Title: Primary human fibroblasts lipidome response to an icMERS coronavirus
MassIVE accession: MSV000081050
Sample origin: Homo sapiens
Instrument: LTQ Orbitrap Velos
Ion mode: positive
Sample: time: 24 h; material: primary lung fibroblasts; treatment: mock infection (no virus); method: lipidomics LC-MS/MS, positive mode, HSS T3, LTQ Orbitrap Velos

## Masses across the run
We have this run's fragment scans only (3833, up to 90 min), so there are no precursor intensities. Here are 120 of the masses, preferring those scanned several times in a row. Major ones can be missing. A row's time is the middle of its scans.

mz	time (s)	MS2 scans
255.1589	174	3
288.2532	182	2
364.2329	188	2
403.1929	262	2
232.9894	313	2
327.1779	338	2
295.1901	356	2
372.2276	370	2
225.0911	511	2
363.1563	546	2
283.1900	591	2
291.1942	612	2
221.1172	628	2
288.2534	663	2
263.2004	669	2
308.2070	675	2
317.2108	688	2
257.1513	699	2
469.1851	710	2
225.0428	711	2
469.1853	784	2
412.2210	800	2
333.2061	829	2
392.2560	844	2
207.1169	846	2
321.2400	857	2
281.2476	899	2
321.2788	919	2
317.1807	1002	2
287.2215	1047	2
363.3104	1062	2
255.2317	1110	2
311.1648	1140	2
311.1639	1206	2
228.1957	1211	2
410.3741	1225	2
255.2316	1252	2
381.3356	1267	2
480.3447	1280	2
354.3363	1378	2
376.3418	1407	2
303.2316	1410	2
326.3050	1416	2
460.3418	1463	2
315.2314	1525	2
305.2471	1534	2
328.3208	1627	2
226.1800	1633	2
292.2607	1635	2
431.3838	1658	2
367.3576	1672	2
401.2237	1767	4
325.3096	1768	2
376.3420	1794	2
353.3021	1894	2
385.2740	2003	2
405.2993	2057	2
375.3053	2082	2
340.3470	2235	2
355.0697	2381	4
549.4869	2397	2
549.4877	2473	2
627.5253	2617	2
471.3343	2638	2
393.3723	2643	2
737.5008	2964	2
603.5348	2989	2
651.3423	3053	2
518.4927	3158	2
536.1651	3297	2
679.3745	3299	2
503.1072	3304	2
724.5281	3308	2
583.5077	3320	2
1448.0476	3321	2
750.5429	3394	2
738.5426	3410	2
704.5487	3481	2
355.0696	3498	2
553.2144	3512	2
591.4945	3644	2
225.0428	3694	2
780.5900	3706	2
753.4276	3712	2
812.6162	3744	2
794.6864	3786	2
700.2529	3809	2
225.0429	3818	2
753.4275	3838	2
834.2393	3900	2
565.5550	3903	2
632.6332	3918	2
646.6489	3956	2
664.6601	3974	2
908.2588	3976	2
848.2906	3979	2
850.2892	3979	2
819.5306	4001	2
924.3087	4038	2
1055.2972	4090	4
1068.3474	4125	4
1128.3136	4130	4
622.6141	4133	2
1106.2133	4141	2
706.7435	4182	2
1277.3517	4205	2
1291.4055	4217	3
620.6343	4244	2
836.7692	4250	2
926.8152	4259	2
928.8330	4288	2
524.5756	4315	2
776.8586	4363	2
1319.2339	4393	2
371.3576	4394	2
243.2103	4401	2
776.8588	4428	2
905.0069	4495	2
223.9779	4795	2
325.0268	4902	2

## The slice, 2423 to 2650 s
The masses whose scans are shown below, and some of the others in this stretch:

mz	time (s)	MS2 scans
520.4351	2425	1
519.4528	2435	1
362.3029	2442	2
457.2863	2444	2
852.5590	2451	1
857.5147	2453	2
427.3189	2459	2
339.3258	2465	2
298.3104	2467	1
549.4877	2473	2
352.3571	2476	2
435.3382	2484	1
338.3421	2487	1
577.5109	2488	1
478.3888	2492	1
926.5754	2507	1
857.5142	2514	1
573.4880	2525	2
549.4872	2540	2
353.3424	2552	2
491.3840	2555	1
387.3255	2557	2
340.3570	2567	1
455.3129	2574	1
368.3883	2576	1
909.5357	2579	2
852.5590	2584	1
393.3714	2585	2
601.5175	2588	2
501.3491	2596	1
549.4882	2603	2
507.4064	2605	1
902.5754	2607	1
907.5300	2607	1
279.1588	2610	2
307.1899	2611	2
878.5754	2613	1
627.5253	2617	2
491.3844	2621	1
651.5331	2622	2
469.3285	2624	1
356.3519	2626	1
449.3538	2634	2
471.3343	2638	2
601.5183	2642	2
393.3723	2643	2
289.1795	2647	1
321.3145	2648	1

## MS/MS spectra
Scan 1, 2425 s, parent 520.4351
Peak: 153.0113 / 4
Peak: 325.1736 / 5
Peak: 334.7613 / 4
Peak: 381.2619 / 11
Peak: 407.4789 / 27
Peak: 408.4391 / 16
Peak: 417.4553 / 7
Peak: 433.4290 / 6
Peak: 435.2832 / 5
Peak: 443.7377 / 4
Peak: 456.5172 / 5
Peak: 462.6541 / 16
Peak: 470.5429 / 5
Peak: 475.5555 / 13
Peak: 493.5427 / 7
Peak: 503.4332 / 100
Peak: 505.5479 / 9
Best ion formula, uncertain: C32H58NO4+. (p = 0.57).
Peak assignments:
  m/z 503.4332 C32H57NO3+•

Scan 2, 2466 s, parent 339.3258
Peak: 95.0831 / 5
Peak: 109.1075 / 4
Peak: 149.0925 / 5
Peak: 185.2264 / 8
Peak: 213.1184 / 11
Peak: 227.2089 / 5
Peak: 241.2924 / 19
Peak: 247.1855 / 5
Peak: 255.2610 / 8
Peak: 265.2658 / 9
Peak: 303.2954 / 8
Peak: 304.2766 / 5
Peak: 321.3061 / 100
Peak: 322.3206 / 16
Composition C22H43O2+; not identified further. A better scan would help confirm this. Some main peaks are unassigned, so the spectrum may be mixed.

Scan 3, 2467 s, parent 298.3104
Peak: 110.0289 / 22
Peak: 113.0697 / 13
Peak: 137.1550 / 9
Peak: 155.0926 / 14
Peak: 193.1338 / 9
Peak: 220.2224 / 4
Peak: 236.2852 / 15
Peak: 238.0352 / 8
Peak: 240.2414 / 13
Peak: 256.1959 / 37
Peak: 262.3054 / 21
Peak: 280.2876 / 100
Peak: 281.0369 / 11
Composition C19H40NO+; not identified further. Some main peaks are unassigned, so the spectrum may be mixed.

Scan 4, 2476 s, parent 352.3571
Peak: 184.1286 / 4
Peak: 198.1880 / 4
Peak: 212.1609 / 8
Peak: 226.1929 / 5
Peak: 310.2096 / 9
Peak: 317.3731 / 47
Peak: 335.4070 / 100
Composition C23H46NO+; not identified further. A better scan would help confirm this. Some main peaks are unassigned, so the spectrum may be mixed.

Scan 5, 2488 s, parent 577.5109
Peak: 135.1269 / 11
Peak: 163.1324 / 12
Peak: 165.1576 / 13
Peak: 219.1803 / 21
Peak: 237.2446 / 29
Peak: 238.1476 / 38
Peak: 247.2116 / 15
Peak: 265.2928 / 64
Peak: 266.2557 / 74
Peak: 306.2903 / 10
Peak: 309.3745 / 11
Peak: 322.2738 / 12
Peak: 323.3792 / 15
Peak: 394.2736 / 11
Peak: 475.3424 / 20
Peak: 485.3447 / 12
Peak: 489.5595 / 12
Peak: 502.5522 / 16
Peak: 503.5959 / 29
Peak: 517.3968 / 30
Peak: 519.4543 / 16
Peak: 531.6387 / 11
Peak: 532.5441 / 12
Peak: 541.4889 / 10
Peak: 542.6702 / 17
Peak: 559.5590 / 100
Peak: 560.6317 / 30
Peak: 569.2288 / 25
Losses from the precursor: 2 H2O to 541.4889. Low-mass fragments fit 163.1324 C8H19O3+. No confident formula. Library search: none.

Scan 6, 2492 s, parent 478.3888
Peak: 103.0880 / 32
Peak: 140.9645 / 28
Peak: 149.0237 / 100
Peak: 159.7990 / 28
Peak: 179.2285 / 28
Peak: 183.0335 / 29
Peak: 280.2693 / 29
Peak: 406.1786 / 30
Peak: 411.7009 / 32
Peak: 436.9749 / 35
Best ion formula, uncertain: C29H52NO4+.

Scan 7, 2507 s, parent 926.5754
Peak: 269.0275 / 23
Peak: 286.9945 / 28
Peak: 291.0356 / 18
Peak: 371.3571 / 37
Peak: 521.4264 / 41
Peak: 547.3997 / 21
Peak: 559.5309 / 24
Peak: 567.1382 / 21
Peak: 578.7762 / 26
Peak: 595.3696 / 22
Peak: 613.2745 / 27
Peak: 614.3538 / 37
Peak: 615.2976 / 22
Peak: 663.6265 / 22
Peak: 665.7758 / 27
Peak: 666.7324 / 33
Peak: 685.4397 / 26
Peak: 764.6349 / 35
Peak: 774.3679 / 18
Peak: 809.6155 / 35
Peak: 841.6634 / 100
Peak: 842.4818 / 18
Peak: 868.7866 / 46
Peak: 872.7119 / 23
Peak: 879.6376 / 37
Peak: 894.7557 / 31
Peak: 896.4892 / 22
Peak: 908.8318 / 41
Best ion formula, uncertain: C49H85NO13P+. Some main peaks are unassigned, so the spectrum may be mixed.

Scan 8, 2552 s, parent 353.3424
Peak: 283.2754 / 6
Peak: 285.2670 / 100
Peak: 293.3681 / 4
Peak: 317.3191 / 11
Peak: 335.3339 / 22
Composition C23H45O2+; not identified further. A better scan would help confirm this. Some main peaks are unassigned, so the spectrum may be mixed.

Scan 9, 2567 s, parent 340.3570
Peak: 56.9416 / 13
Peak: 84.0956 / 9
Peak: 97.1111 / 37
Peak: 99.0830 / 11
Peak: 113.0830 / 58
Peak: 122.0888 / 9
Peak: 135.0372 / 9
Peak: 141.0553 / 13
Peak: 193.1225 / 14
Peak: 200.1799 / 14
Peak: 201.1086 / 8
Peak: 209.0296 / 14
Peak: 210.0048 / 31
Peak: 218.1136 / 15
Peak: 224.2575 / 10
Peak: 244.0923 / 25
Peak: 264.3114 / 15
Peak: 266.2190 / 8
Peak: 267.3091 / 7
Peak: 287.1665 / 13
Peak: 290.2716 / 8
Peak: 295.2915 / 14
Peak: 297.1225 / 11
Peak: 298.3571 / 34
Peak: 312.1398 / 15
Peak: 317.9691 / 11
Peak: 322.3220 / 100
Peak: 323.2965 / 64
Best ion formula, uncertain: C22H46NO+. Some main peaks are unassigned, so the spectrum may be mixed.

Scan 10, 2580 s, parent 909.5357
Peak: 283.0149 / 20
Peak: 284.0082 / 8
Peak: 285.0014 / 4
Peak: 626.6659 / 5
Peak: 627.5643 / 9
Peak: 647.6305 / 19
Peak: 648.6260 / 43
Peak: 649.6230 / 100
Best ion formula, uncertain: C47H81NaO13P+. The selected precursor is its M+2 isotope peak.

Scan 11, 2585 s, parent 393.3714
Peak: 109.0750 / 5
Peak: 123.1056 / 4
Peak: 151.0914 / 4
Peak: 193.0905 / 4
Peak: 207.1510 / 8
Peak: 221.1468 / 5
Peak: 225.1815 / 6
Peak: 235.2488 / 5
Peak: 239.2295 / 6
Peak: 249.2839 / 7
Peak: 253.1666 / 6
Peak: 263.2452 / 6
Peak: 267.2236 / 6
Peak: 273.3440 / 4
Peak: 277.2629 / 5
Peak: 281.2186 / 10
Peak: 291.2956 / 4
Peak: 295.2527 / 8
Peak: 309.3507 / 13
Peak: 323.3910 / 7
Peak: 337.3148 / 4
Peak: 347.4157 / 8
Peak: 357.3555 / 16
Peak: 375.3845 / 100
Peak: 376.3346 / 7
Best ion formula, uncertain: C26H49O2+. A better scan would help confirm this. Some main peaks are unassigned, so the spectrum may be mixed.

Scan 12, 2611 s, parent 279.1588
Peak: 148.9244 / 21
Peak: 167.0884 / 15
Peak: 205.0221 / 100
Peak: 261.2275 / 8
Composition C16H23O4+; not identified further. A better scan would help confirm this. Some main peaks are unassigned, so the spectrum may be mixed.

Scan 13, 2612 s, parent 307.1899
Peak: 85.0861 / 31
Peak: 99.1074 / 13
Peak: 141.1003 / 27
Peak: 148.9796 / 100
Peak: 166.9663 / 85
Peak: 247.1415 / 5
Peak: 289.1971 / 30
Composition C18H27O4+; not identified further. A better scan would help confirm this. Some main peaks are unassigned, so the spectrum may be mixed.

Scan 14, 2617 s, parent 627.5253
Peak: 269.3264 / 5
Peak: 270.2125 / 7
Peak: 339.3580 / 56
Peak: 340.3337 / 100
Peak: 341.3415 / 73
Best ion formula, uncertain: C41H69O4+.

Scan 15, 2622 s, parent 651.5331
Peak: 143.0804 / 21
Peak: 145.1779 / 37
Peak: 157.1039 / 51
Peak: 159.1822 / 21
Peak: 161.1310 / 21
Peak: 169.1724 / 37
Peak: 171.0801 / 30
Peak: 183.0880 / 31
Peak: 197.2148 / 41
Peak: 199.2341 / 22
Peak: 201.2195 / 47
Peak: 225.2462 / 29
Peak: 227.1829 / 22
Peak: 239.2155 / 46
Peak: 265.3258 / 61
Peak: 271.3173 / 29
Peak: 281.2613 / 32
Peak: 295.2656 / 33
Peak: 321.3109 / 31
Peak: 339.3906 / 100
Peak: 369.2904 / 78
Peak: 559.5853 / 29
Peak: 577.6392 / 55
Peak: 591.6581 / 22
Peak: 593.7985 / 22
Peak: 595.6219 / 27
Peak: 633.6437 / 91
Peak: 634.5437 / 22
Composition C43H71O4+; not identified further. A better scan would help confirm this. Some main peaks are unassigned, so the spectrum may be mixed.

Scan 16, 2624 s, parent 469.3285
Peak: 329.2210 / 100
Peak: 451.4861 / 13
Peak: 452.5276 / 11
Best ion formula, uncertain: C28H46NaO4+. A better scan would help confirm this. Some main peaks are unassigned, so the spectrum may be mixed.

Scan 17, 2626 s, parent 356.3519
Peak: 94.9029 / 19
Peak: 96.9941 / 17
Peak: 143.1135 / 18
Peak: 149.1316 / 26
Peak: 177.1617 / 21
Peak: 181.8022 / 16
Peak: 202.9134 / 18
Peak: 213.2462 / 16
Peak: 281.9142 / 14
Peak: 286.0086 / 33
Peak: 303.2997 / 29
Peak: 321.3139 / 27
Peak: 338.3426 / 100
Composition C22H46NO2+; not identified further.

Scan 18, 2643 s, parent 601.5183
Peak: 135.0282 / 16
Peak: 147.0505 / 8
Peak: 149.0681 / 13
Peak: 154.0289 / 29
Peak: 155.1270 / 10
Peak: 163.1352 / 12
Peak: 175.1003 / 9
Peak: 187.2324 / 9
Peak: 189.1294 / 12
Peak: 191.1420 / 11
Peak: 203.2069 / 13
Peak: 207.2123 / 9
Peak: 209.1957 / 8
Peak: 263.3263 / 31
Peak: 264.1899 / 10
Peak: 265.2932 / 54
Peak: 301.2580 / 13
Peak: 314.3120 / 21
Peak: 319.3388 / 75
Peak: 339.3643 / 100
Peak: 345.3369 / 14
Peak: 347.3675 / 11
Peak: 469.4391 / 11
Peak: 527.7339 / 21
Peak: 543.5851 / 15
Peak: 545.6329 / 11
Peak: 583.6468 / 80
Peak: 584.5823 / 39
Best ion formula, uncertain: C39H69O4+. A better scan would help confirm this. Some main peaks are unassigned, so the spectrum may be mixed.

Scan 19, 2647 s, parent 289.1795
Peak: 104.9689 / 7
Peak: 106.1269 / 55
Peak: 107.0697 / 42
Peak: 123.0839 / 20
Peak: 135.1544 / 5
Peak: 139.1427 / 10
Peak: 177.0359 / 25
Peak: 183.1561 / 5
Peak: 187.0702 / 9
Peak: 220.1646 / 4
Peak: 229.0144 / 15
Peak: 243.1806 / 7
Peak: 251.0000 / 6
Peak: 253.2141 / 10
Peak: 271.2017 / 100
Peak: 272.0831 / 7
Best ion formula, uncertain: C18H25O3+. Another ion of the same compound would help confirm this. Some main peaks are unassigned, so the spectrum may be mixed.

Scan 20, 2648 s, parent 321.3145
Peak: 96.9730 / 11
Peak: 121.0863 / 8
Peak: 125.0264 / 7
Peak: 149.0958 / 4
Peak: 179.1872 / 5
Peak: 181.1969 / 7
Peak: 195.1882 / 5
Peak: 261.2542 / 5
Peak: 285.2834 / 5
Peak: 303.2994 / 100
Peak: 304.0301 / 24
Best ion formula, uncertain: C22H41O+. Another ion of the same compound would help confirm this.

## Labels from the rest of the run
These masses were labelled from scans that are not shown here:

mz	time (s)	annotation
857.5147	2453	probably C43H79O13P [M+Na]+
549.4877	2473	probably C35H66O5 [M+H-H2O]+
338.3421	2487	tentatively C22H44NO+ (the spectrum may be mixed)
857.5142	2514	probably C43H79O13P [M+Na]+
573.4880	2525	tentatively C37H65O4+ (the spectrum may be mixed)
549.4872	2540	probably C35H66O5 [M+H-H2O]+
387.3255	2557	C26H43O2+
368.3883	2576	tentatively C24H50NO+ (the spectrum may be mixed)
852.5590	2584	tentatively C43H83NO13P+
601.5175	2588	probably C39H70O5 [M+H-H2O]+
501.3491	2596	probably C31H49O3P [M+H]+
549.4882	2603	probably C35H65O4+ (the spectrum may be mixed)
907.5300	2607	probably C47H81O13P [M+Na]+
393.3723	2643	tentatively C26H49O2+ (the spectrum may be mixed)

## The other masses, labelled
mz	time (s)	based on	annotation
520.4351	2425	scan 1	tentatively C32H58NO4+
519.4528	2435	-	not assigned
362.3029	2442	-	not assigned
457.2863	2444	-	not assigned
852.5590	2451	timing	probably [M+NH4]+ of the molecule that gives 857.5147 (C43H79O13P)
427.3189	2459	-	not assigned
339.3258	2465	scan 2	probably C22H43O2+ (the spectrum may be mixed)
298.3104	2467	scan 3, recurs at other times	probably C19H40NO+ (the spectrum may be mixed) (perhaps background, or a peak's tail)
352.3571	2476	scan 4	probably C23H46NO+ (the spectrum may be mixed)
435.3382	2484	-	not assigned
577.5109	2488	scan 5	not assigned
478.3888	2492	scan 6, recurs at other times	tentatively C29H52NO4+ (perhaps background, or a peak's tail)
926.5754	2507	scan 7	tentatively C49H85NO13P+ (the spectrum may be mixed)
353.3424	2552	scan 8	probably C23H45O2+ (the spectrum may be mixed)
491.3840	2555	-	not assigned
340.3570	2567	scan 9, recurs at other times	tentatively C22H46NO+ (the spectrum may be mixed) (perhaps background, or a peak's tail)
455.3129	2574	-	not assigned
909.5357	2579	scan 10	perhaps an isotope peak of C47H81NaO13P+
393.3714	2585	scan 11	tentatively C26H49O2+ (the spectrum may be mixed)
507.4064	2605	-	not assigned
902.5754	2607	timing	probably [M+NH4]+ of the molecule that gives 907.5300 (C47H81O13P)
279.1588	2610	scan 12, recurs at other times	probably C16H23O4+ (the spectrum may be mixed) (perhaps background, or a peak's tail)
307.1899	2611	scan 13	probably C18H27O4+ (the spectrum may be mixed)
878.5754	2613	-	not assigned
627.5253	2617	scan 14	perhaps an isotope peak of C41H69O4+
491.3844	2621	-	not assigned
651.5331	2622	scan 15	probably C43H71O4+ (the spectrum may be mixed)
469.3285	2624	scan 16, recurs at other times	tentatively C28H46NaO4+ (the spectrum may be mixed) (perhaps background, or a peak's tail)
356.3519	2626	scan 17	probably C22H46NO2+
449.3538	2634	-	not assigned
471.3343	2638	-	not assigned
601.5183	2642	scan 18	tentatively C39H69O4+ (the spectrum may be mixed)
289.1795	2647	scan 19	tentatively C18H25O3+ (the spectrum may be mixed)
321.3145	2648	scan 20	tentatively C22H41O+

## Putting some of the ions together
- At 2453 s, 2 masses probably come from one molecule, C43H79O13P: 857.5147 [M+Na]+ and 852.5590 [M+NH4]+.
- At 2607 s, 2 masses probably come from one molecule, C47H81O13P: 907.5300 [M+Na]+ and 902.5754 [M+NH4]+.